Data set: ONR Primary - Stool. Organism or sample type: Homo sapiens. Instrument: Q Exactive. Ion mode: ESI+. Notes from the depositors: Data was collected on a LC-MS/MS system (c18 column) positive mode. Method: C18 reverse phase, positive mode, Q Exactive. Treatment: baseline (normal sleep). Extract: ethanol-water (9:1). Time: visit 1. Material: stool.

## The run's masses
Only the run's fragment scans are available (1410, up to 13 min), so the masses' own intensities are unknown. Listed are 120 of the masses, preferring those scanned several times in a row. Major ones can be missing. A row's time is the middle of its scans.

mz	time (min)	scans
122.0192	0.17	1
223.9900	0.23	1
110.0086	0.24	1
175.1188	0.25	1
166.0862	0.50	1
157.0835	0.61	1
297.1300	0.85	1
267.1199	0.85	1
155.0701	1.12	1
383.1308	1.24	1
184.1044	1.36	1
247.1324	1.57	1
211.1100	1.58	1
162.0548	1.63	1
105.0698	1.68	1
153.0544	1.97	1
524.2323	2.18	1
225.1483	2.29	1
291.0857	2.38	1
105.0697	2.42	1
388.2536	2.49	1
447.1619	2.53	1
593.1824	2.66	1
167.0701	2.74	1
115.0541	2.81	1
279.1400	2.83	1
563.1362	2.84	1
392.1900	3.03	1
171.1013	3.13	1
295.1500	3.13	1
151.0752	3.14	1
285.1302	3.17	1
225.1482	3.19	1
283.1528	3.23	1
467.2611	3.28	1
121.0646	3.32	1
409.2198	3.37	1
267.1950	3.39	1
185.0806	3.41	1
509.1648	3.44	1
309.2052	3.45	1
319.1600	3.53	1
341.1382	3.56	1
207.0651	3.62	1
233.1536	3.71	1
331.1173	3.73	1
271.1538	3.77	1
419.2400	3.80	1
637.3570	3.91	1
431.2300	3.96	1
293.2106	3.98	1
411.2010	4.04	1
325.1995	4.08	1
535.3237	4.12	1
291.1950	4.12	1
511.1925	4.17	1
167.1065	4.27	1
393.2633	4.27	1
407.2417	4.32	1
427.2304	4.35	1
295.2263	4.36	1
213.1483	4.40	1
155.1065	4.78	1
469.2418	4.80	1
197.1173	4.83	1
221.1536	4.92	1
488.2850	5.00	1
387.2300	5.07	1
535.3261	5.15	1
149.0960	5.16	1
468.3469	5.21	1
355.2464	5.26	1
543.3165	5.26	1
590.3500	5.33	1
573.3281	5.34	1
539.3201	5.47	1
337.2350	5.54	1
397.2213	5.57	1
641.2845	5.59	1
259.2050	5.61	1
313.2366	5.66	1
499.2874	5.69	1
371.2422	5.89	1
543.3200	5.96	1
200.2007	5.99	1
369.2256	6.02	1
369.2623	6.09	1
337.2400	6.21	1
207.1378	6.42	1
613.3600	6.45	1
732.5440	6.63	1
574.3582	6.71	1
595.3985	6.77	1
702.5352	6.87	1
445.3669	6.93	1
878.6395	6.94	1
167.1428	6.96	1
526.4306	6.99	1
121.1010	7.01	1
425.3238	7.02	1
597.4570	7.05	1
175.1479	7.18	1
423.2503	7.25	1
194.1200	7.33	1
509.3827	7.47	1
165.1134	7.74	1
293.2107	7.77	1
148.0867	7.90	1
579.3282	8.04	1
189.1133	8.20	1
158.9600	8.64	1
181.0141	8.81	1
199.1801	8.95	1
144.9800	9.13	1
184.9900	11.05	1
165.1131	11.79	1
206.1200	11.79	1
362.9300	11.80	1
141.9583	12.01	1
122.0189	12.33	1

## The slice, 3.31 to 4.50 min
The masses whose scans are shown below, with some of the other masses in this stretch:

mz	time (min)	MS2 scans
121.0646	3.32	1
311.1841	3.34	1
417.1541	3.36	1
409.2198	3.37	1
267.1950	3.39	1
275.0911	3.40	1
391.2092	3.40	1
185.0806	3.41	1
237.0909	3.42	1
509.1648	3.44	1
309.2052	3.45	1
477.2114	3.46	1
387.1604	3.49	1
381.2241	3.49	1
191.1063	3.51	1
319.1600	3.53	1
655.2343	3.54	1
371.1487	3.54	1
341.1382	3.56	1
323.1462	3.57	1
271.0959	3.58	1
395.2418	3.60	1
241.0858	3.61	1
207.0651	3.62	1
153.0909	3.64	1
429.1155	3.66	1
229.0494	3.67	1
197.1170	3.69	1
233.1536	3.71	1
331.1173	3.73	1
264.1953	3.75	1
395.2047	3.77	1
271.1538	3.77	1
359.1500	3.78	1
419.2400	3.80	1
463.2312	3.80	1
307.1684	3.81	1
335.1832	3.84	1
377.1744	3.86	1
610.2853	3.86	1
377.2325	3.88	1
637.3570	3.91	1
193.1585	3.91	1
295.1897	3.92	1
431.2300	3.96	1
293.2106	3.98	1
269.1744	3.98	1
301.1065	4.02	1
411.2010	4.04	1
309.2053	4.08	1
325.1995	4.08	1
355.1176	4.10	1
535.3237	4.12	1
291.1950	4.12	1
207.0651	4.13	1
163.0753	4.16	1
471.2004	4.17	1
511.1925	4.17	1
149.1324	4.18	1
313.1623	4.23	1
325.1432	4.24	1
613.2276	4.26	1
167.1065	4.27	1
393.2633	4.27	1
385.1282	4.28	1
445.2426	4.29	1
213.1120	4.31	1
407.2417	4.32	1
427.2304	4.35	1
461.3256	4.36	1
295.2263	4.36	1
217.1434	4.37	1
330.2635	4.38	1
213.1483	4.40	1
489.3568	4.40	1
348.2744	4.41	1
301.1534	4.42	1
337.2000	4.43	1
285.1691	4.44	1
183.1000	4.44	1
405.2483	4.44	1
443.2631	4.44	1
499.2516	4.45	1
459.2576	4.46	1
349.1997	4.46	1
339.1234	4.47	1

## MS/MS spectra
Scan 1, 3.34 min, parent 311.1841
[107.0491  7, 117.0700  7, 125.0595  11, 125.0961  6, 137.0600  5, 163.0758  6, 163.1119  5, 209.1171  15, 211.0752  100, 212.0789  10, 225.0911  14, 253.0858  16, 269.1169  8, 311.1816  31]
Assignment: Probably not a sample metabolite as such: calcium adduct ion, CaC11H31N2O5+.

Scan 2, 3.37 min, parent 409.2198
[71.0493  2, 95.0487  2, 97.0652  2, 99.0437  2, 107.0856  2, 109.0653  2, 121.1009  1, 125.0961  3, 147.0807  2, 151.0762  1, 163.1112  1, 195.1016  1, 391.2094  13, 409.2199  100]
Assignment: Tentative composition C20H34NaO7+. This scan alone may not settle the call.
Peak formulas, by exact mass:
- 409.2199: C20H34NaO7+ (precursor)
- 391.2094: C20H32NaO6+ (H2O lost)
- 195.1016: C11H15O3+
- 163.1112: C11H15O+
- 151.0762: C9H11O2+
- 147.0807: C10H11O+
- 125.0961: C8H13O+
- 121.1009: C9H13+
- 109.0653: C7H9O+
- 107.0856: C8H11+
- 99.0437: C5H7O2+
- 97.0652: C6H9O+
- 95.0487: C6H7O+
- 71.0493: C4H7O+
Ranked candidates for C20H34O7 [M+Na]+:
- Rhodojaponin VI, CC1(O)CC23CC(O)C4(O)C(C(O)C(O)C4(C)C)C(C)(O)C2CCC1C3O 10%
- Kalmitoxin I, CC1(O)CC23C(O)C1CCC2C(C)(O)C1CC(O)C(C)(C)C1(O)C(O)C3O 4%
- CC1(O)CC2(O)CC(O)C3(O)C(C(O)C(O)C3(C)C)C(C)(O)C3CCC1C32 3%
- other 83%

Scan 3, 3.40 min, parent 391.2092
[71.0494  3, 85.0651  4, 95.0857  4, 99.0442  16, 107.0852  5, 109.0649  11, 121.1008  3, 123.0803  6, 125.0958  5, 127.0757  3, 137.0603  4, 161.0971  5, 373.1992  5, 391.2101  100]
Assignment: Tentative composition C20H32NaO6+.
Peak formulas, by exact mass:
- 391.2101: C20H32NaO6+ (precursor)
- 373.1992: C20H30NaO5+ (H2O lost)
- 161.0971: C11H13O+
- 137.0603: C8H9O2+
- 127.0757: C7H11O2+
- 125.0958: C8H13O+
- 123.0803: C8H11O+
- 121.1008: C9H13+
- 109.0649: C7H9O+
- 107.0852: C8H11+
- 99.0442: C5H7O2+
- 95.0857: C7H11+
- 85.0651: C5H9O+
- 71.0494: C4H7O+

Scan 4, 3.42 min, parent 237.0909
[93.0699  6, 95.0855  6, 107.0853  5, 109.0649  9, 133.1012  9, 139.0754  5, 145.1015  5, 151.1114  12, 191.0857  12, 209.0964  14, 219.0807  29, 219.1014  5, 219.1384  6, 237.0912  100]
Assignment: Ion formula C16H13O2+; adduct and structure open.

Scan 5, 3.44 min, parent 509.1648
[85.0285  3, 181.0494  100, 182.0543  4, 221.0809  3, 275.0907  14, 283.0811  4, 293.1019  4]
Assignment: Likely formula C24H28O12 ([M+H]+, ion C24H29O12+).
Peak formulas, by exact mass:
- 283.0811: C13H15O7+
- 275.0907: C15H15O5+
- 181.0494: C9H9O4+

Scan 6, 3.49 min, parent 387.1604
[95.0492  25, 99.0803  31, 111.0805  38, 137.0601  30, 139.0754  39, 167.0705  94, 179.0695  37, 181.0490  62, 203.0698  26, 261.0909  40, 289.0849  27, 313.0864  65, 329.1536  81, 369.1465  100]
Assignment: By mass alone: 167.0705 C9H11O3+, 139.0754 C8H11O2+, 137.0601 C8H9O2+, 111.0805 C7H11O+, 99.0803 C6H11O+, 95.0492 C6H7O+. No formula scored well. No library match.

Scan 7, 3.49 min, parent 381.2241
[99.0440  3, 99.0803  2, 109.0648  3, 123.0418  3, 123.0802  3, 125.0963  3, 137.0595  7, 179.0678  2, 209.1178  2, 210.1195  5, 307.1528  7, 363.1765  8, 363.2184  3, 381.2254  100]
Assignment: By mass alone: 125.0963 C8H13O+, 123.0802 C8H11O+, 109.0648 C7H9O+, 99.0803 C6H11O+, 99.0440 C5H7O2+. No formula scored well. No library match.

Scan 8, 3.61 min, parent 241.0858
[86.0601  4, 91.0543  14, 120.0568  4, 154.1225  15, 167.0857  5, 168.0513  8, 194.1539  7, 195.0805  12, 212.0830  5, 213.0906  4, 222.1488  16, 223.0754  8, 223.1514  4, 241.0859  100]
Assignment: Tentative composition C15H13O3+.

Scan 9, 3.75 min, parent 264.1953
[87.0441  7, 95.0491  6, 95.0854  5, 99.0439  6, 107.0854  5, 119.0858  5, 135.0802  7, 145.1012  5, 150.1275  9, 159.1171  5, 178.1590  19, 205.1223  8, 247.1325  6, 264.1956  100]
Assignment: Tentative composition C16H26NO2+.
Peak formulas, by exact mass:
- 264.1956: C16H26NO2+ (precursor)
- 205.1223: C13H17O2+ (C3H9N lost)
- 178.1590: C12H20N+ (C4H6O2 lost)
- 159.1171: C12H15+
- 150.1275: C10H16N+
- 145.1012: C11H13+
- 135.0802: C9H11O+
- 119.0858: C9H11+
- 107.0854: C8H11+
- 99.0439: C5H7O2+
- 95.0854: C7H11+
- 95.0491: C6H7O+
- 87.0441: C4H7O2+

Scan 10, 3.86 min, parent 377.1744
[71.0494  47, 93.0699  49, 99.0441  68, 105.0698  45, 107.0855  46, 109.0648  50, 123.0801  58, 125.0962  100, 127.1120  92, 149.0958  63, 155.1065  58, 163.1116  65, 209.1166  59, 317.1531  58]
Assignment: Losses from the precursor: C2H4O2 to 317.1531. Candidate ion formulas, none certain: C24H25O4+, score 0.89. If C24H25O4+: assigned ions: 317.1531 C22H21O2+, 209.1166 C12H17O3+, 163.1116 C11H15O+, 155.1065 C9H15O2+, 149.0958 C10H13O+, 127.1120 C8H15O+, 125.0962 C8H13O+, 123.0801 C8H11O+, 109.0648 C7H9O+, 107.0855 C8H11+, 105.0698 C8H9+, 99.0441 C5H7O2+, 93.0699 C7H9+, 71.0494 C4H7O+. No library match.

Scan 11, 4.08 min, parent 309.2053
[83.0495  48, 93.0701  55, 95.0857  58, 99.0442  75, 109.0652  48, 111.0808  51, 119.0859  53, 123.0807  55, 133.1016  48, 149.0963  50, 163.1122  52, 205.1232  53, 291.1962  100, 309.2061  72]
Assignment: Ion formula C18H29O4+; adduct and structure open.
Peak formulas, by exact mass:
- 309.2061: C18H29O4+ (precursor)
- 291.1962: C18H27O3+ (H2O lost)
- 205.1232: C13H17O2+
- 163.1122: C11H15O+
- 149.0963: C10H13O+
- 133.1016: C10H13+
- 123.0807: C8H11O+
- 119.0859: C9H11+
- 111.0808: C7H11O+
- 109.0652: C7H9O+
- 99.0442: C5H7O2+
- 95.0857: C7H11+
- 93.0701: C7H9+
- 83.0495: C5H7O+

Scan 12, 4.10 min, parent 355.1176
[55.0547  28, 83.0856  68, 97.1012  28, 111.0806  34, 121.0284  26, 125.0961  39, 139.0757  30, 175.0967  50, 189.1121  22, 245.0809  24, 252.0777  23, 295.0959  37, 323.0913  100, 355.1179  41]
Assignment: Likely formula C20H18O6 ([M+H]+, ion C20H19O6+).
Peak formulas, by exact mass:
- 355.1179: C20H19O6+ (precursor)
- 323.0913: C19H15O5+ (CH4O lost)
- 295.0959: C18H15O4+ (C2H4O2 lost)
- 252.0777: C16H12O3+•
- 245.0809: C14H13O4+
- 139.0757: C8H11O2+
- 125.0961: C8H13O+
- 121.0284: C7H5O2+
- 111.0806: C7H11O+
- 83.0856: C6H11+
- 55.0547: C4H7+

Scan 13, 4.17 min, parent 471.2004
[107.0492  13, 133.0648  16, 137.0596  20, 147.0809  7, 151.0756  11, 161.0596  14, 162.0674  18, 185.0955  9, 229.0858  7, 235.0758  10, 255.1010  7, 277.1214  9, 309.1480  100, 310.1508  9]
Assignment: Tentative composition C26H31O8+.
Peak formulas, by exact mass:
- 309.1480: C20H21O3+
- 277.1214: C19H17O2+
- 255.1010: C16H15O3+
- 235.0758: C16H11O2+
- 229.0858: C14H13O3+
- 185.0955: C13H13O+
- 162.0674: C10H10O2+•
- 161.0596: C10H9O2+
- 151.0756: C9H11O2+
- 147.0809: C10H11O+
- 137.0596: C8H9O2+
- 133.0648: C9H9O+
- 107.0492: C7H7O+

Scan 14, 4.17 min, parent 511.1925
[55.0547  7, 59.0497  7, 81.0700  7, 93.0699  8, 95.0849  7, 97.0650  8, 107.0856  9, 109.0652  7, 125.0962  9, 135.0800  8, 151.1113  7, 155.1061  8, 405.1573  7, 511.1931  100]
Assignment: Likely formula C26H32O9 ([M+Na]+, ion C26H32NaO9+). This ion alone may not settle the call.
Peak formulas, by exact mass:
- 511.1931: C26H32NaO9+ (precursor)
- 155.1061: C9H15O2+
- 151.1113: C10H15O+
- 135.0800: C9H11O+
- 125.0962: C8H13O+
- 109.0652: C7H9O+
- 107.0856: C8H11+
- 97.0650: C6H9O+
- 95.0849: C7H11+
- 93.0699: C7H9+
- 81.0700: C6H9+
- 59.0497: C3H7O+
- 55.0547: C4H7+

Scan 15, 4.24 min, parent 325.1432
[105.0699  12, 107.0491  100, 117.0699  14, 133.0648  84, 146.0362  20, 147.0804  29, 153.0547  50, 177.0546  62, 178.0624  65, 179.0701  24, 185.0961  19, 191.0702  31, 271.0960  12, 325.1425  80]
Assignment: Ion formula C20H21O4+; adduct and structure open.
Peak formulas, by exact mass:
- 325.1425: C20H21O4+ (precursor)
- 271.0960: C16H15O4+ (C4H6 lost)
- 191.0702: C11H11O3+
- 185.0961: C13H13O+
- 179.0701: C10H11O3+
- 178.0624: C10H10O3+•
- 177.0546: C10H9O3+
- 153.0547: C8H9O3+
- 147.0804: C10H11O+
- 146.0362: C9H6O2+•
- 133.0648: C9H9O+
- 117.0699: C9H9+
- 107.0491: C7H7O+
- 105.0699: C8H9+

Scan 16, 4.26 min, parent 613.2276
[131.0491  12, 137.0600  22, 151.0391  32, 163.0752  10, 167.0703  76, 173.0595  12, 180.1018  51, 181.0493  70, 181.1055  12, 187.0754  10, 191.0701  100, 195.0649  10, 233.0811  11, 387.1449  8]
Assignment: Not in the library, but it fragments like HDPP-syringaresinol (COc1cc(C(=O)C(CO)Oc2c(OC)cc(C3OCC4C(c5cc(OC)c(O)c(OC)c5)OCC34)cc2OC)cc(OC)c1O) offset by -30.0106 = -CH2O. Ion C32H37O12+, neutral C32H36O12. Treat the relationship as a lead only.
Peak formulas, by exact mass:
- 387.1449: C21H23O7+
- 233.0811: C13H13O4+
- 195.0649: C10H11O4+
- 191.0701: C11H11O3+
- 187.0754: C12H11O2+
- 181.0493: C9H9O4+
- 173.0595: C11H9O2+
- 167.0703: C9H11O3+
- 163.0752: C10H11O2+
- 151.0391: C8H7O3+
- 137.0600: C8H9O2+
- 131.0491: C9H7O+

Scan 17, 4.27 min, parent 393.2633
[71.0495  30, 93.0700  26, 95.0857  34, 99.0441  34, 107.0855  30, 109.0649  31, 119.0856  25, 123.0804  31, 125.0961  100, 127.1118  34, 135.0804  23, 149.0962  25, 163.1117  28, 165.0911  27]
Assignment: Tentative composition C23H37O5+. This ion alone may not settle the call.
Peak formulas, by exact mass:
- 165.0911: C10H13O2+
- 163.1117: C11H15O+
- 149.0962: C10H13O+
- 135.0804: C9H11O+
- 127.1118: C8H15O+
- 125.0961: C8H13O+
- 123.0804: C8H11O+
- 119.0856: C9H11+
- 109.0649: C7H9O+
- 107.0855: C8H11+
- 99.0441: C5H7O2+
- 95.0857: C7H11+
- 93.0700: C7H9+
- 71.0495: C4H7O+

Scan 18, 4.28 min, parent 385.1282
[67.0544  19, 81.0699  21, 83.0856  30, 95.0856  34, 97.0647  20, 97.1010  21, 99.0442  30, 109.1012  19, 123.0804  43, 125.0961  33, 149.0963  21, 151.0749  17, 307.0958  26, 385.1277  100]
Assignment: Candidate ion formulas, none certain: C21H21O7+, score 0.82. If right, neutral C21H20O7, [M+H]+. If C21H21O7+: assigned ions: 307.0958 C19H15O4+, 151.0749 C9H11O2+, 149.0963 C10H13O+, 125.0961 C8H13O+, 123.0804 C8H11O+, 109.1012 C8H13+, 99.0442 C5H7O2+, 97.1010 C7H13+, 97.0647 C6H9O+, 95.0856 C7H11+, 83.0856 C6H11+, 81.0699 C6H9+, 67.0544 C5H7+. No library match.

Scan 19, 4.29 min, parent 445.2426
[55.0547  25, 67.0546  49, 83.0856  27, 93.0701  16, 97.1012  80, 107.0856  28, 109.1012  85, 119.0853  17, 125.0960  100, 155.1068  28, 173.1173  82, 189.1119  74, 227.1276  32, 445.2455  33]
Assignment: Likely formula C22H36O9 ([M+H]+, ion C22H37O9+).
Peak formulas, by exact mass:
- 445.2455: C22H37O9+ (precursor)
- 227.1276: C12H19O4+
- 189.1119: C9H17O4+
- 173.1173: C9H17O3+
- 155.1068: C9H15O2+
- 125.0960: C8H13O+
- 119.0853: C9H11+
- 109.1012: C8H13+
- 107.0856: C8H11+
- 97.1012: C7H13+
- 93.0701: C7H9+
- 83.0856: C6H11+
- 67.0546: C5H7+
- 55.0547: C4H7+

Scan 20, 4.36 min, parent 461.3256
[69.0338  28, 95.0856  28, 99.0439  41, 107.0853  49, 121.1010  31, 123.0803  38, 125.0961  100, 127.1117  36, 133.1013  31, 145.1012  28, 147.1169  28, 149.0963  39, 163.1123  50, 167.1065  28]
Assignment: Ion formula C28H45O5+; adduct and structure open.
Peak formulas, by exact mass:
- 167.1065: C10H15O2+
- 163.1123: C11H15O+
- 149.0963: C10H13O+
- 147.1169: C11H15+
- 145.1012: C11H13+
- 133.1013: C10H13+
- 127.1117: C8H15O+
- 125.0961: C8H13O+
- 123.0803: C8H11O+
- 121.1010: C9H13+
- 107.0853: C8H11+
- 99.0439: C5H7O2+
- 95.0856: C7H11+
- 69.0338: C4H5O+

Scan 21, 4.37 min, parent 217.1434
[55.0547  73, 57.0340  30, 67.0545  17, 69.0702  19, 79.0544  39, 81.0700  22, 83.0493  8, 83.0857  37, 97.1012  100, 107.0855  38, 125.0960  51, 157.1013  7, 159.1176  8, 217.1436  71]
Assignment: Ion formula C11H21O4+; adduct and structure open.
Peak formulas, by exact mass:
- 217.1436: C11H21O4+ (precursor)
- 125.0960: C8H13O+ (C3H8O3 lost)
- 107.0855: C8H11+
- 97.1012: C7H13+
- 83.0857: C6H11+
- 83.0493: C5H7O+
- 81.0700: C6H9+
- 79.0544: C6H7+
- 69.0702: C5H9+
- 67.0545: C5H7+
- 57.0340: C3H5O+
- 55.0547: C4H7+

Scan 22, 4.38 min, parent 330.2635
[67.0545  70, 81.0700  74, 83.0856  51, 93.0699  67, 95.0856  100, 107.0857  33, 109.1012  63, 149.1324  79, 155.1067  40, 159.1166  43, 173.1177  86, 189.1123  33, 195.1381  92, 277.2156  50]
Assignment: Ion formula C18H36NO4+; adduct and structure open.
Peak formulas, by exact mass:
- 277.2156: C18H29O2+ (2 H2O + NH3 lost)
- 189.1123: C9H17O4+
- 173.1177: C9H17O3+
- 159.1166: C12H15+
- 155.1067: C9H15O2+
- 149.1324: C11H17+
- 109.1012: C8H13+
- 107.0857: C8H11+
- 95.0856: C7H11+
- 93.0699: C7H9+
- 83.0856: C6H11+
- 81.0700: C6H9+
- 67.0545: C5H7+

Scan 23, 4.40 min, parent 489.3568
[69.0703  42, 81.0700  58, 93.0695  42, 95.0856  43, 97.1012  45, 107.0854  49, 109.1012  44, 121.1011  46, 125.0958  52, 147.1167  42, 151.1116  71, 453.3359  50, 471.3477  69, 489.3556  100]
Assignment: Ion formula C30H49O5+; adduct and structure open.
Peak formulas, by exact mass:
- 489.3556: C30H49O5+ (precursor)
- 471.3477: C30H47O4+ (H2O lost)
- 453.3359: C30H45O3+ (2 H2O lost)
- 151.1116: C10H15O+
- 147.1167: C11H15+
- 125.0958: C8H13O+
- 121.1011: C9H13+
- 109.1012: C8H13+
- 107.0854: C8H11+
- 97.1012: C7H13+
- 95.0856: C7H11+
- 93.0695: C7H9+
- 81.0700: C6H9+
- 69.0703: C5H9+

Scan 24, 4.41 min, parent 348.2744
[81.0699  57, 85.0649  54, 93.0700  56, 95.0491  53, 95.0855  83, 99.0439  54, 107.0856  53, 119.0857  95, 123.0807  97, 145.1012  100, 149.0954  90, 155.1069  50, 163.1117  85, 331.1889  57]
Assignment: Tentative composition C18H38NO5+. This scan alone may not settle the call.
Peak formulas, by exact mass:
- 163.1117: C11H15O+
- 155.1069: C9H15O2+
- 149.0954: C10H13O+
- 145.1012: C11H13+
- 123.0807: C8H11O+
- 119.0857: C9H11+
- 107.0856: C8H11+
- 99.0439: C5H7O2+
- 95.0855: C7H11+
- 95.0491: C6H7O+
- 93.0700: C7H9+
- 85.0649: C5H9O+
- 81.0699: C6H9+

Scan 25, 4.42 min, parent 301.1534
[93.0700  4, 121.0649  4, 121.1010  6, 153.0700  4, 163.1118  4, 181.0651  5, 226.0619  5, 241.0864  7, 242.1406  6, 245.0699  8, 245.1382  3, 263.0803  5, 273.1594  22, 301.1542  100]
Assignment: Losses from the precursor: CO to 273.1594. By mass alone: 163.1118 C11H15O+, 121.1010 C9H13+, 121.0649 C8H9O+, 93.0700 C7H9+. No formula scored well. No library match.

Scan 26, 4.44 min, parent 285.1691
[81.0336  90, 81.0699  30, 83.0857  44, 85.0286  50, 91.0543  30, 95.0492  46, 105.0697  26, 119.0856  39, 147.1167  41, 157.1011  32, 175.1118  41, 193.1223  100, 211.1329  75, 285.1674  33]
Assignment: Ion formula C15H25O5+; adduct and structure open. Likely class: Fatty Acyls.
Peak formulas, by exact mass:
- 285.1674: C15H25O5+ (precursor)
- 211.1329: C12H19O3+ (C3H6O2 lost)
- 193.1223: C12H17O2+ (C3H8O3 lost)
- 175.1118: C12H15O+
- 157.1011: C12H13+
- 147.1167: C11H15+
- 119.0856: C9H11+
- 105.0697: C8H9+
- 95.0492: C6H7O+
- 91.0543: C7H7+
- 85.0286: C4H5O2+
- 83.0857: C6H11+
- 81.0699: C6H9+
- 81.0336: C5H5O+

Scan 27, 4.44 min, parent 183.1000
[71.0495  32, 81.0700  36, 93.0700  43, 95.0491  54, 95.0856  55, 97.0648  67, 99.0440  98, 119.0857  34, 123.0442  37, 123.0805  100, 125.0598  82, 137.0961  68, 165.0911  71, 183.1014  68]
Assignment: By mass alone: 165.0911 C10H13O2+, 137.0961 C9H13O+, 125.0598 C7H9O2+, 123.0805 C8H11O+, 123.0442 C7H7O2+, 119.0857 C9H11+, 99.0440 C5H7O2+, 97.0648 C6H9O+, 95.0856 C7H11+, 95.0491 C6H7O+, 93.0700 C7H9+, 81.0700 C6H9+, 71.0495 C4H7O+. No formula scored well. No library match.

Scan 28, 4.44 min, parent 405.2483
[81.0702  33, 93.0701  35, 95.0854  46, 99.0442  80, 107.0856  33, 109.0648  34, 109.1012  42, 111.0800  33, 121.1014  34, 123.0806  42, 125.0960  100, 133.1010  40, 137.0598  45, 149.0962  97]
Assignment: Likely formula C20H36O8 ([M+H]+, ion C20H37O8+). This scan alone may not settle the call.
Peak formulas, by exact mass:
- 149.0962: C10H13O+
- 137.0598: C8H9O2+
- 133.1010: C10H13+
- 125.0960: C8H13O+
- 123.0806: C8H11O+
- 121.1014: C9H13+
- 111.0800: C7H11O+
- 109.1012: C8H13+
- 109.0648: C7H9O+
- 107.0856: C8H11+
- 99.0442: C5H7O2+
- 95.0854: C7H11+
- 93.0701: C7H9+
- 81.0702: C6H9+

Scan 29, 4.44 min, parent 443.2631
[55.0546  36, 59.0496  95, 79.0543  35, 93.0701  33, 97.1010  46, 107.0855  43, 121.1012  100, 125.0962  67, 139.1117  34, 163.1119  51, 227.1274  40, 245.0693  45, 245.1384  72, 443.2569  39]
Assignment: Candidate ion formulas, none certain: C23H39O8+, score 0.75. If C23H39O8+: peaks explained: 245.1384 C12H21O5+, 227.1274 C12H19O4+, 163.1119 C11H15O+, 139.1117 C9H15O+, 125.0962 C8H13O+, 121.1012 C9H13+, 107.0855 C8H11+, 97.1010 C7H13+, 93.0701 C7H9+, 79.0543 C6H7+, 59.0496 C3H7O+, 55.0546 C4H7+. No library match. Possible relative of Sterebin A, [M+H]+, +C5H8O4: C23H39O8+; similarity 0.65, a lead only.

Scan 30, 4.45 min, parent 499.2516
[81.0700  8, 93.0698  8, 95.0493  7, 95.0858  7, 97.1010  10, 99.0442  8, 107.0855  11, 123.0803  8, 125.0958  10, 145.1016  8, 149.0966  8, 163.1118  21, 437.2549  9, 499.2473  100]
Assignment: By mass alone: 163.1118 C11H15O+, 145.1016 C11H13+, 125.0958 C8H13O+, 123.0803 C8H11O+, 107.0855 C8H11+, 99.0442 C5H7O2+, 97.1010 C7H13+, 95.0858 C7H11+, 95.0493 C6H7O+, 93.0698 C7H9+, 81.0700 C6H9+. Candidate ion formulas, none certain: C25H39O10+, score 0.22. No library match.

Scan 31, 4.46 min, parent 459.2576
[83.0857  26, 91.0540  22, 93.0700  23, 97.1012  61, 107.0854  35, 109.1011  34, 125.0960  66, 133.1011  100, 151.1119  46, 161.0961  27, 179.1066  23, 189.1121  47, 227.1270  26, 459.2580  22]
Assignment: Tentative composition C23H39O9+.
Peak formulas, by exact mass:
- 459.2580: C23H39O9+ (precursor)
- 227.1270: C12H19O4+
- 189.1121: C9H17O4+
- 179.1066: C11H15O2+
- 161.0961: C11H13O+
- 151.1119: C10H15O+
- 133.1011: C10H13+
- 125.0960: C8H13O+
- 109.1011: C8H13+
- 107.0854: C8H11+
- 97.1012: C7H13+
- 93.0700: C7H9+
- 91.0540: C7H7+
- 83.0857: C6H11+

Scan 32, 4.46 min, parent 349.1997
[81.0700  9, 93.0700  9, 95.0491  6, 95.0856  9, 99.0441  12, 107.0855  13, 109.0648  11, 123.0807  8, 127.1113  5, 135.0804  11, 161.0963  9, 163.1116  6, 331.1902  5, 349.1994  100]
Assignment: Ion formula C20H29O5+; adduct and structure open. This scan alone may not settle the call.
Peak formulas, by exact mass:
- 349.1994: C20H29O5+ (precursor)
- 331.1902: C20H27O4+ (H2O lost)
- 163.1116: C11H15O+
- 161.0963: C11H13O+
- 135.0804: C9H11O+
- 127.1113: C8H15O+
- 123.0807: C8H11O+
- 109.0648: C7H9O+
- 107.0855: C8H11+
- 99.0441: C5H7O2+
- 95.0856: C7H11+
- 95.0491: C6H7O+
- 93.0700: C7H9+
- 81.0700: C6H9+

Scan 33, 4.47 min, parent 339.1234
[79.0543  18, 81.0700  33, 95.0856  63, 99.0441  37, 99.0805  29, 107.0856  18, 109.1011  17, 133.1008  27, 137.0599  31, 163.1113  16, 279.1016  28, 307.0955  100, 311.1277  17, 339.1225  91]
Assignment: Likely formula C20H20O6 ([M+H-H2O]+, ion C20H19O5+). This scan alone may not settle the call.
Peak formulas, by exact mass:
- 339.1225: C20H19O5+ (precursor)
- 311.1277: C19H19O4+ (CO lost)
- 307.0955: C19H15O4+ (CH4O lost)
- 279.1016: C18H15O3+ (C2H4O2 lost)
- 137.0599: C8H9O2+
- 133.1008: C10H13+
- 109.1011: C8H13+
- 107.0856: C8H11+
- 99.0805: C6H11O+
- 99.0441: C5H7O2+
- 95.0856: C7H11+
- 81.0700: C6H9+
- 79.0543: C6H7+
Ranked candidates for C20H20O6 [M+H-H2O]+:
- Balanophonin, COc1cc(C2Oc3c(OC)cc(C=CC=O)cc3C2CO)ccc1O 14%
- COCc1c(-c2ccc(O)c(OC)c2)oc2c(O)cc(C=CCO)cc12 4%
- COc1cc2c(cc1O)-c1c(OC)cc(C=CC=O)cc1C(CO)C2O 3%
- other 79%

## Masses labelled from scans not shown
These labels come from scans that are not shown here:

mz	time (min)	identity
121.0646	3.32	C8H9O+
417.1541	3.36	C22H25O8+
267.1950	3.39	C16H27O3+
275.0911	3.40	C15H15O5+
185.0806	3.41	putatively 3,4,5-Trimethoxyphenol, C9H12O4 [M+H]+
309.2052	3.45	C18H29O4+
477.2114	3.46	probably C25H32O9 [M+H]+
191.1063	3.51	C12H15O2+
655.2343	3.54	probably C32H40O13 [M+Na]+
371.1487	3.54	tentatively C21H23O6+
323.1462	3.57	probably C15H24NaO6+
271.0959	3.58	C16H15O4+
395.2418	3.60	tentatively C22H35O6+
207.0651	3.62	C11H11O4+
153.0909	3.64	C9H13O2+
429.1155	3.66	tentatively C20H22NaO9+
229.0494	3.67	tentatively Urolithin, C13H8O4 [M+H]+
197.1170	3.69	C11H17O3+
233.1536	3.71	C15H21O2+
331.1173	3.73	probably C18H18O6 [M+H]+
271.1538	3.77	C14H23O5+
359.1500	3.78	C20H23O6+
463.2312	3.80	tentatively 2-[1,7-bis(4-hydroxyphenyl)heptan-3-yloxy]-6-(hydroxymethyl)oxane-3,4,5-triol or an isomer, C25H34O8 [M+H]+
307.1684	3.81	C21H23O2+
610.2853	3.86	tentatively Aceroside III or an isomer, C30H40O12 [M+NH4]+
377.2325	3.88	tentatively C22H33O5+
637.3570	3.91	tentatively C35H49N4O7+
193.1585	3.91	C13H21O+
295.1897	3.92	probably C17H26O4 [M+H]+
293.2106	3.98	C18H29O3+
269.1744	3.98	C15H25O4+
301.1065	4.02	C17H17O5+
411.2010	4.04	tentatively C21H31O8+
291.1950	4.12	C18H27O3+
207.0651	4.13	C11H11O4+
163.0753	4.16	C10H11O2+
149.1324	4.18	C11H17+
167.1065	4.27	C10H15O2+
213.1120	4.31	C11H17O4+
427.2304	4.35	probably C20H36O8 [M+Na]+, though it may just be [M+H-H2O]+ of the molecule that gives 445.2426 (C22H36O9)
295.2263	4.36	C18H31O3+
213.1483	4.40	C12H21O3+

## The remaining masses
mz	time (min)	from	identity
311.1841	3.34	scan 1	probably a calcium adduct ion
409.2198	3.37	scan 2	tentatively C20H34NaO7+
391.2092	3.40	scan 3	tentatively C20H32NaO6+
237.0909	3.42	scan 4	probably C16H13O2+
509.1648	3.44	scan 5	probably C24H28O12 [M+H]+
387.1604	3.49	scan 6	no label
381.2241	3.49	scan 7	no label
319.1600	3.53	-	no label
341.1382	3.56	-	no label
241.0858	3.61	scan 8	tentatively C15H13O3+
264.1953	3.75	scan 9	tentatively C16H26NO2+
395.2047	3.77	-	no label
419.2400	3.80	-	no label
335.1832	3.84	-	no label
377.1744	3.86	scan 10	no label
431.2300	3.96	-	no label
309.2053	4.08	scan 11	C18H29O4+
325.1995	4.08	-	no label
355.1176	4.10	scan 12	probably C20H18O6 [M+H]+
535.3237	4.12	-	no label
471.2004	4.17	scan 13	tentatively C26H31O8+
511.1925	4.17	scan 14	probably C26H32O9 [M+Na]+
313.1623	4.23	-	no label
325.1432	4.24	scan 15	C20H21O4+
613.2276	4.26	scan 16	C32H37O12+
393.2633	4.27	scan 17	tentatively C23H37O5+
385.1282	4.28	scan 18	no label
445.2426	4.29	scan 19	probably C22H36O9 [M+H]+
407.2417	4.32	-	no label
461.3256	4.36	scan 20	C28H45O5+
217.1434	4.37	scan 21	C11H21O4+
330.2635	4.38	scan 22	C18H36NO4+
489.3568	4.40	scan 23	C30H49O5+
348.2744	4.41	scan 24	tentatively C18H38NO5+
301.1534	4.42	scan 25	no label
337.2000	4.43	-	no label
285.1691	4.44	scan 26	C15H25O5+
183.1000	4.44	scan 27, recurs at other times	no label (perhaps background, or a peak's tail)
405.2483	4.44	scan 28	probably C20H36O8 [M+H]+
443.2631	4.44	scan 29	no label
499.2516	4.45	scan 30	no label
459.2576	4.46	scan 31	tentatively C23H39O9+
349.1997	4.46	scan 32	probably C20H29O5+
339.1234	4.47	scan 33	probably C20H20O6 [M+H-H2O]+